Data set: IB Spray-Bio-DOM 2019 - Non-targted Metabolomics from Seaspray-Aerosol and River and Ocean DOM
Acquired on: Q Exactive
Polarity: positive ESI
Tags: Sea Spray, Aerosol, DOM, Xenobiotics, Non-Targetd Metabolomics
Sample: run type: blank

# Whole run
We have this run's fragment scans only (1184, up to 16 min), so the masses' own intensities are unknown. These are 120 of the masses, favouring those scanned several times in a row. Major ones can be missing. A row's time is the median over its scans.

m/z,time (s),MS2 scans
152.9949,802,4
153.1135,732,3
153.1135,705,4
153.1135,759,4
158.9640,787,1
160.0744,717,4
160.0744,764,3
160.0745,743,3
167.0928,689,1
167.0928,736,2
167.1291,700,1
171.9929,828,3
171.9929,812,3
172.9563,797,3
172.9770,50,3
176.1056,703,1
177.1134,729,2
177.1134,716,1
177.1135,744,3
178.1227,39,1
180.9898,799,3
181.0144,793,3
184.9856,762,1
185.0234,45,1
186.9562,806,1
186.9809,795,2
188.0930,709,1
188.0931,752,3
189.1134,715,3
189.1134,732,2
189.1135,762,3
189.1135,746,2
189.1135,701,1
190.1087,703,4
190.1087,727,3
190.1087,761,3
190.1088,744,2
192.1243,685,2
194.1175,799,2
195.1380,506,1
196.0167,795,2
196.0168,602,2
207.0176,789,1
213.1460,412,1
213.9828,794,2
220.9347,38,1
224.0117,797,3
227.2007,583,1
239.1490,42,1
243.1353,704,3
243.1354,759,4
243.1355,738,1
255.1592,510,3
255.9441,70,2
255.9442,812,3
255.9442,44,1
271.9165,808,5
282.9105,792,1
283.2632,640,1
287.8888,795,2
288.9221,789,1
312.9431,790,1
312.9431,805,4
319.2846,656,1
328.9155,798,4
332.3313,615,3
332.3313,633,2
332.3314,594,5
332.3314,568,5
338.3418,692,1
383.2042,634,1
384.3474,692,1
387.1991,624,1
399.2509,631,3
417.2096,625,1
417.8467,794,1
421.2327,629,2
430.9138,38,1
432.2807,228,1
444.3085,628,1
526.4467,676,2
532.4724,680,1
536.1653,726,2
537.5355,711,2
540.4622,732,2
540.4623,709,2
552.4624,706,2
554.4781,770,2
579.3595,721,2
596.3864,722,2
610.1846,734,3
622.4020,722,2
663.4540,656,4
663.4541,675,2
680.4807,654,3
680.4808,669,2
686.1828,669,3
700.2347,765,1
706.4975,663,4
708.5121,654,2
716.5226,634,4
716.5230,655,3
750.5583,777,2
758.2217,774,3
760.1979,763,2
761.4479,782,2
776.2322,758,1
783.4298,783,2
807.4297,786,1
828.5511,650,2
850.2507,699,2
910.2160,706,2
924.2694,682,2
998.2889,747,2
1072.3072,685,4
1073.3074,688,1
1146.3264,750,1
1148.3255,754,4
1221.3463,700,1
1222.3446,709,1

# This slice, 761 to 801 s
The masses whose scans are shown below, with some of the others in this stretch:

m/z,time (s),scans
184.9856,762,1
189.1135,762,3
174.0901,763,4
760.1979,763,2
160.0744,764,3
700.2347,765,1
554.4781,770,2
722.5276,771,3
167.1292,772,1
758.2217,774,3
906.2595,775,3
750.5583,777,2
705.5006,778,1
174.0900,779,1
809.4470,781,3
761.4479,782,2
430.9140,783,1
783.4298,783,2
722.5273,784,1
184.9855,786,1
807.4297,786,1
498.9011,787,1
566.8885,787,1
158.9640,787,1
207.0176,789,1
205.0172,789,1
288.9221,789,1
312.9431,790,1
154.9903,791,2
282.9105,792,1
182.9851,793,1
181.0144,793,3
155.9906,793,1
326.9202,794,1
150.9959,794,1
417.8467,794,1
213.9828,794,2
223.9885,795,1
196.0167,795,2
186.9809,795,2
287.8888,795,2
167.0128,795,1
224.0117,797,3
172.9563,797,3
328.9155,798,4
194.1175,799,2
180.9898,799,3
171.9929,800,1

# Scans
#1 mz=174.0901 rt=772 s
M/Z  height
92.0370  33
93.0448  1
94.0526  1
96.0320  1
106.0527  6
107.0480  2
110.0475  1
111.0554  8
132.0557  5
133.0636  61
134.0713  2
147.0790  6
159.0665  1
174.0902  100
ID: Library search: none. No confident formula. Mass differences fit HCN to 147.0790. Small ions: 132.0557 C7H6N3+.

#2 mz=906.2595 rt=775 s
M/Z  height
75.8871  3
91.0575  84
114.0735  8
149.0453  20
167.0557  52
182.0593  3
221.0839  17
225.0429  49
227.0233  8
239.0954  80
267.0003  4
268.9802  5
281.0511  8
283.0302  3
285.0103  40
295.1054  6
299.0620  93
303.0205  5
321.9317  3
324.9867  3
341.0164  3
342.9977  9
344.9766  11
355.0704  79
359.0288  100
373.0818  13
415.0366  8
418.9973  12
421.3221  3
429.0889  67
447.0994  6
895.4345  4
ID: Reads as siloxane background ion. Estimated probability 0.95.

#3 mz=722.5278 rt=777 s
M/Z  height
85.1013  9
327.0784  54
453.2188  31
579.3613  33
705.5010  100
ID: Best ion formula, uncertain: C45H73NO4P+. Estimated probability 0.51.
Fragment ions:
- 85.1013 = C6H13+
- 327.0784 = C18H16O4P+
- 453.2188 = C27H34O4P+
- 579.3613 = C36H52O4P+ loss of C9H21N
- 705.5010 = C45H70O4P+ loss of NH3
Candidates for C45H69O4P [M+NH4]+, with the chance of each:
- tris(4-nonylphenyl) phosphate, CCCCCCCCCc1ccc(OP(=O)(Oc2ccc(CCCCCCCCC)cc2)Oc2ccc(CCCCCCCCC)cc2)cc1 (0.20)
- tris(2-nonylphenyl) phosphate, CCCCCCCCCc1ccccc1OP(=O)(Oc1ccccc1CCCCCCCCC)Oc1ccccc1CCCCCCCCC (0.05)
- (3-nonylphenyl) bis(4-nonylphenyl) phosphate, CCCCCCCCCc1ccc(OP(=O)(Oc2ccc(CCCCCCCCC)cc2)Oc2cccc(CCCCCCCCC)c2)cc1 (0.03)
- CC(C)CCCCCCc1ccc(OP(=O)(Oc2ccc(CCCCCCC(C)C)cc2)Oc2ccc(CCCCCCC(C)C)cc2)cc1 (in silico) (0.03)
- other (0.69)

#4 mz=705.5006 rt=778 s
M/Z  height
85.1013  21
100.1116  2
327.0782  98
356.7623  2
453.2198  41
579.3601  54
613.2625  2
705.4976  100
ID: Best ion formula, uncertain: C45H70O4P+. Estimated probability 0.67.
Fragment ions:
- 85.1013 = C6H13+
- 327.0782 = C18H16O4P+
- 453.2198 = C27H34O4P+
- 579.3601 = C36H52O4P+ loss of C9H18
- 705.4976 = precursor
Candidates for C45H69O4P [M+H]+, with the chance of each:
- tris(2-nonylphenyl) phosphate, CCCCCCCCCc1ccccc1OP(=O)(Oc1ccccc1CCCCCCCCC)Oc1ccccc1CCCCCCCCC (0.09)
- tris[2-(7-methyloctyl)phenyl] phosphate, CC(C)CCCCCCc1ccccc1OP(=O)(Oc1ccccc1CCCCCCC(C)C)Oc1ccccc1CCCCCCC(C)C (0.07)
- tris(4-nonylphenyl) phosphate, CCCCCCCCCc1ccc(OP(=O)(Oc2ccc(CCCCCCCCC)cc2)Oc2ccc(CCCCCCCCC)cc2)cc1 (0.07)
- CCCCCCC(C)(C)c1ccc(OP(=O)(Oc2ccc(C(C)(C)CCCCCC)cc2)Oc2ccc(C(C)(C)CCCCCC)cc2)cc1 (in silico) (0.04)
- other (0.73)

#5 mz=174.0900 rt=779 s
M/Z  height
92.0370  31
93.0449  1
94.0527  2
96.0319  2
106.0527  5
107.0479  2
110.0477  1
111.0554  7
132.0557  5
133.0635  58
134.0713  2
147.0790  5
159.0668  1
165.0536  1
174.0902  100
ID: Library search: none. No confident formula. Small ions: 132.0557 C7H6N3+.

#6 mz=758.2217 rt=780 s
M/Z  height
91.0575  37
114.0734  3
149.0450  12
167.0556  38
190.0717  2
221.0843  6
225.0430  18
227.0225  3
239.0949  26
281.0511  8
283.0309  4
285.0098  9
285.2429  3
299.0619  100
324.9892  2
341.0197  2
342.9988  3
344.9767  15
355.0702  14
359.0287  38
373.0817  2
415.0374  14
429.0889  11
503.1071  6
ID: Reads as siloxane background ion. Estimated probability 0.95.

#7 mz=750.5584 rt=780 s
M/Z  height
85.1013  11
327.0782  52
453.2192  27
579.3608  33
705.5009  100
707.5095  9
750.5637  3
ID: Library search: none. Formula candidates: C47H77NO4P+ 0.17. Mass differences fit C2H7N to 705.5009. Small ions: 85.1013 C6H13+.

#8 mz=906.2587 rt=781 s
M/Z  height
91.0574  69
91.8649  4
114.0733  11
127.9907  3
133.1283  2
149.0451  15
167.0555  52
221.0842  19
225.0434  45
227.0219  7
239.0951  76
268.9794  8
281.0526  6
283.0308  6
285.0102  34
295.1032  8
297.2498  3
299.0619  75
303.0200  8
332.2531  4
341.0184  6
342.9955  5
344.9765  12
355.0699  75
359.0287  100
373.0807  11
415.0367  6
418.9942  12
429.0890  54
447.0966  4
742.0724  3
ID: Reads as siloxane background ion. Estimated probability 0.95.

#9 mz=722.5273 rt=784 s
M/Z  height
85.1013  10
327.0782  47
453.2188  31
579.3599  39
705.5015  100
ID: Best ion formula, uncertain: C45H73NO4P+. Estimated probability 0.51.
Fragment ions:
- 85.1013 = C6H13+
- 327.0782 = C18H16O4P+
- 453.2188 = C27H34O4P+
- 579.3599 = C36H52O4P+ loss of C9H21N
- 705.5015 = C45H70O4P+ loss of NH3
Candidates for C45H69O4P [M+NH4]+, with the chance of each:
- tris(4-nonylphenyl) phosphate, CCCCCCCCCc1ccc(OP(=O)(Oc2ccc(CCCCCCCCC)cc2)Oc2ccc(CCCCCCCCC)cc2)cc1 (0.20)
- tris(2-nonylphenyl) phosphate, CCCCCCCCCc1ccccc1OP(=O)(Oc1ccccc1CCCCCCCCC)Oc1ccccc1CCCCCCCCC (0.05)
- (3-nonylphenyl) bis(4-nonylphenyl) phosphate, CCCCCCCCCc1ccc(OP(=O)(Oc2ccc(CCCCCCCCC)cc2)Oc2cccc(CCCCCCCCC)c2)cc1 (0.03)
- CC(C)CCCCCCc1ccc(OP(=O)(Oc2ccc(CCCCCCC(C)C)cc2)Oc2ccc(CCCCCCC(C)C)cc2)cc1 (in silico) (0.03)
- other (0.69)

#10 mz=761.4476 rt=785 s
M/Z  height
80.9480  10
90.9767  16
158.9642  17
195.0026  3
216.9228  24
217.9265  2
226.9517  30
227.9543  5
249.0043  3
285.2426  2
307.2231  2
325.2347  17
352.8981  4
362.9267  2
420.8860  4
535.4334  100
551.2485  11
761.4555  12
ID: A weak lead: SQDG 28:0, C37H70O12S, [M+Na]+. This scan alone may not settle the call. Estimated probability 0.68.
Fragment ions:
- 325.2347 = C17H34NaO4+
- 535.4334 = C31H60NaO5+
- 551.2485 = C23H44NaO11S+
- 761.4555 = precursor

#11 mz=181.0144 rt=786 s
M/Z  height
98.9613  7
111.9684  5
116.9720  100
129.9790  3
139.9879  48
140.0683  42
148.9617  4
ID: Reads as inorganic or metal-containing ion. Estimated probability 0.80.

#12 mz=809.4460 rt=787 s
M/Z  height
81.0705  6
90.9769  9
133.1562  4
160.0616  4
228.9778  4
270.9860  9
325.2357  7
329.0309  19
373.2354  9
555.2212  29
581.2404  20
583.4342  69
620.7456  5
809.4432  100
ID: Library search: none. No confident formula. Small ions: 160.0616 C7H6N5+, 81.0705 C6H9+.

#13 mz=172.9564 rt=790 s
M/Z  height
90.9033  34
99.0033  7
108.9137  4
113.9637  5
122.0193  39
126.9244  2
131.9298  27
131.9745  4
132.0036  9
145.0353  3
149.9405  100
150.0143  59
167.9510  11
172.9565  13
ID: Probably not a sample metabolite as such: iron adduct ion, FeC4H6N2Cl+. Estimated probability 0.97.

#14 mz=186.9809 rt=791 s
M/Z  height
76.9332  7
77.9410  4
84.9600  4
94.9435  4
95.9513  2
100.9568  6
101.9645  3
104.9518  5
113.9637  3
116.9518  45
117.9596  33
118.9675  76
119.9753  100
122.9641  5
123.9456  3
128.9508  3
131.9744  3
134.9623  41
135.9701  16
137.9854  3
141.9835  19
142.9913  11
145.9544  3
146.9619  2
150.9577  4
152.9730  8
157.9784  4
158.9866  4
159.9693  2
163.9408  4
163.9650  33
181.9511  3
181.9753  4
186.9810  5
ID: Reads as inorganic or metal-containing ion. Estimated probability 0.80.

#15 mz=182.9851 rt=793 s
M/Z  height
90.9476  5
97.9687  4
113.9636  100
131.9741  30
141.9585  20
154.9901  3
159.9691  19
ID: Reads as inorganic or metal-containing ion. Estimated probability 0.80.

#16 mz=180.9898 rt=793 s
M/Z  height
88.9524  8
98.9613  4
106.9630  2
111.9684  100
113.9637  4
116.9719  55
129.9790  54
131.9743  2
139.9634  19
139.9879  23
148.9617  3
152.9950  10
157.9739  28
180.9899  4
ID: Reads as inorganic or metal-containing ion. Estimated probability 0.80.

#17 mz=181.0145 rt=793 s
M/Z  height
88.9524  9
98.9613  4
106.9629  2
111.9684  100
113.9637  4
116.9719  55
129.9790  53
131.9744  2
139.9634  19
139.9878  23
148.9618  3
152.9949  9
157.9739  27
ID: Reads as inorganic or metal-containing ion. Estimated probability 0.80.

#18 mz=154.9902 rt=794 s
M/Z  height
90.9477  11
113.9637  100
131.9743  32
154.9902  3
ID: Reads as inorganic or metal-containing ion. Estimated probability 0.80.

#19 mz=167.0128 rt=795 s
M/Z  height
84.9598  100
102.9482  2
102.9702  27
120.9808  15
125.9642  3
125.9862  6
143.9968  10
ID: Reads as inorganic or metal-containing ion. Estimated probability 0.80.

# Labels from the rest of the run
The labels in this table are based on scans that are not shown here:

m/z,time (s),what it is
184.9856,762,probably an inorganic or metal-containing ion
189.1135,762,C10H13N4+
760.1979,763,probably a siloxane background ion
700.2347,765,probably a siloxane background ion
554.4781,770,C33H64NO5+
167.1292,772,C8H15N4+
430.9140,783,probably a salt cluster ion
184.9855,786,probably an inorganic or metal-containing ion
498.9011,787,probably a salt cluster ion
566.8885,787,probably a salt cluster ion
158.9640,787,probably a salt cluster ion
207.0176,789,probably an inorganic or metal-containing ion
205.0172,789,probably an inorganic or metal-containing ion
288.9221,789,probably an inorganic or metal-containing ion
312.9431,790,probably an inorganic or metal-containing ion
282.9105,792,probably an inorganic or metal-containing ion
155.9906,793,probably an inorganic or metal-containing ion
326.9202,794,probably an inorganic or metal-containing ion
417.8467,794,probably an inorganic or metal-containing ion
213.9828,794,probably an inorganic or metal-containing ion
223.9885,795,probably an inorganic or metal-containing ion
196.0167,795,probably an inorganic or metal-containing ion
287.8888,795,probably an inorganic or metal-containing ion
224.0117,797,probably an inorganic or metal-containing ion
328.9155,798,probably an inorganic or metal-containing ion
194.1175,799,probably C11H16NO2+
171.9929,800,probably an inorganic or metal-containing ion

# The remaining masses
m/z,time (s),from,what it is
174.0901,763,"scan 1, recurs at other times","not assigned (perhaps background, or a peak's tail)"
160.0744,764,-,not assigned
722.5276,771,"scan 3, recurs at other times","tentatively C45H73NO4P+ (perhaps background, or a peak's tail)"
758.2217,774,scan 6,probably a siloxane background ion
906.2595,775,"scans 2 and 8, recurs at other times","probably a siloxane background ion (perhaps background, or a peak's tail)"
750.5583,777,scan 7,not assigned
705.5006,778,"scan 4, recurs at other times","tentatively C45H70O4P+ (perhaps background, or a peak's tail)"
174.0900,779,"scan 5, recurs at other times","not assigned (perhaps background, or a peak's tail)"
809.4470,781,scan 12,not assigned
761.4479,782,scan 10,"tentatively SQDG 28:0, C37H70O12S [M+Na]+"
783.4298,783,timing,probably [M+2Na-H]+ of the molecule that gives 761.4479 (tentatively SQDG 28:0)
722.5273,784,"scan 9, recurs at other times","tentatively C45H73NO4P+ (perhaps background, or a peak's tail)"
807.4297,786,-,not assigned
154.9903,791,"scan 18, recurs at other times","probably an inorganic or metal-containing ion (perhaps background, or a peak's tail)"
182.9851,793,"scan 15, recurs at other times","probably an inorganic or metal-containing ion (perhaps background, or a peak's tail)"
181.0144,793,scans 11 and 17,probably an inorganic or metal-containing ion
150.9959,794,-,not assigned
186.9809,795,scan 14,probably an inorganic or metal-containing ion
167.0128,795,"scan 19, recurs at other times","probably an inorganic or metal-containing ion (perhaps background, or a peak's tail)"
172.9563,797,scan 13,probably an iron adduct ion
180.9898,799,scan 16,probably an inorganic or metal-containing ion

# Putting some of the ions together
- At 782 s, 2 masses probably come from one molecule, tentatively SQDG 28:0 (C37H70O12S): 761.4479 [M+Na]+ and 783.4298 [M+2Na-H]+.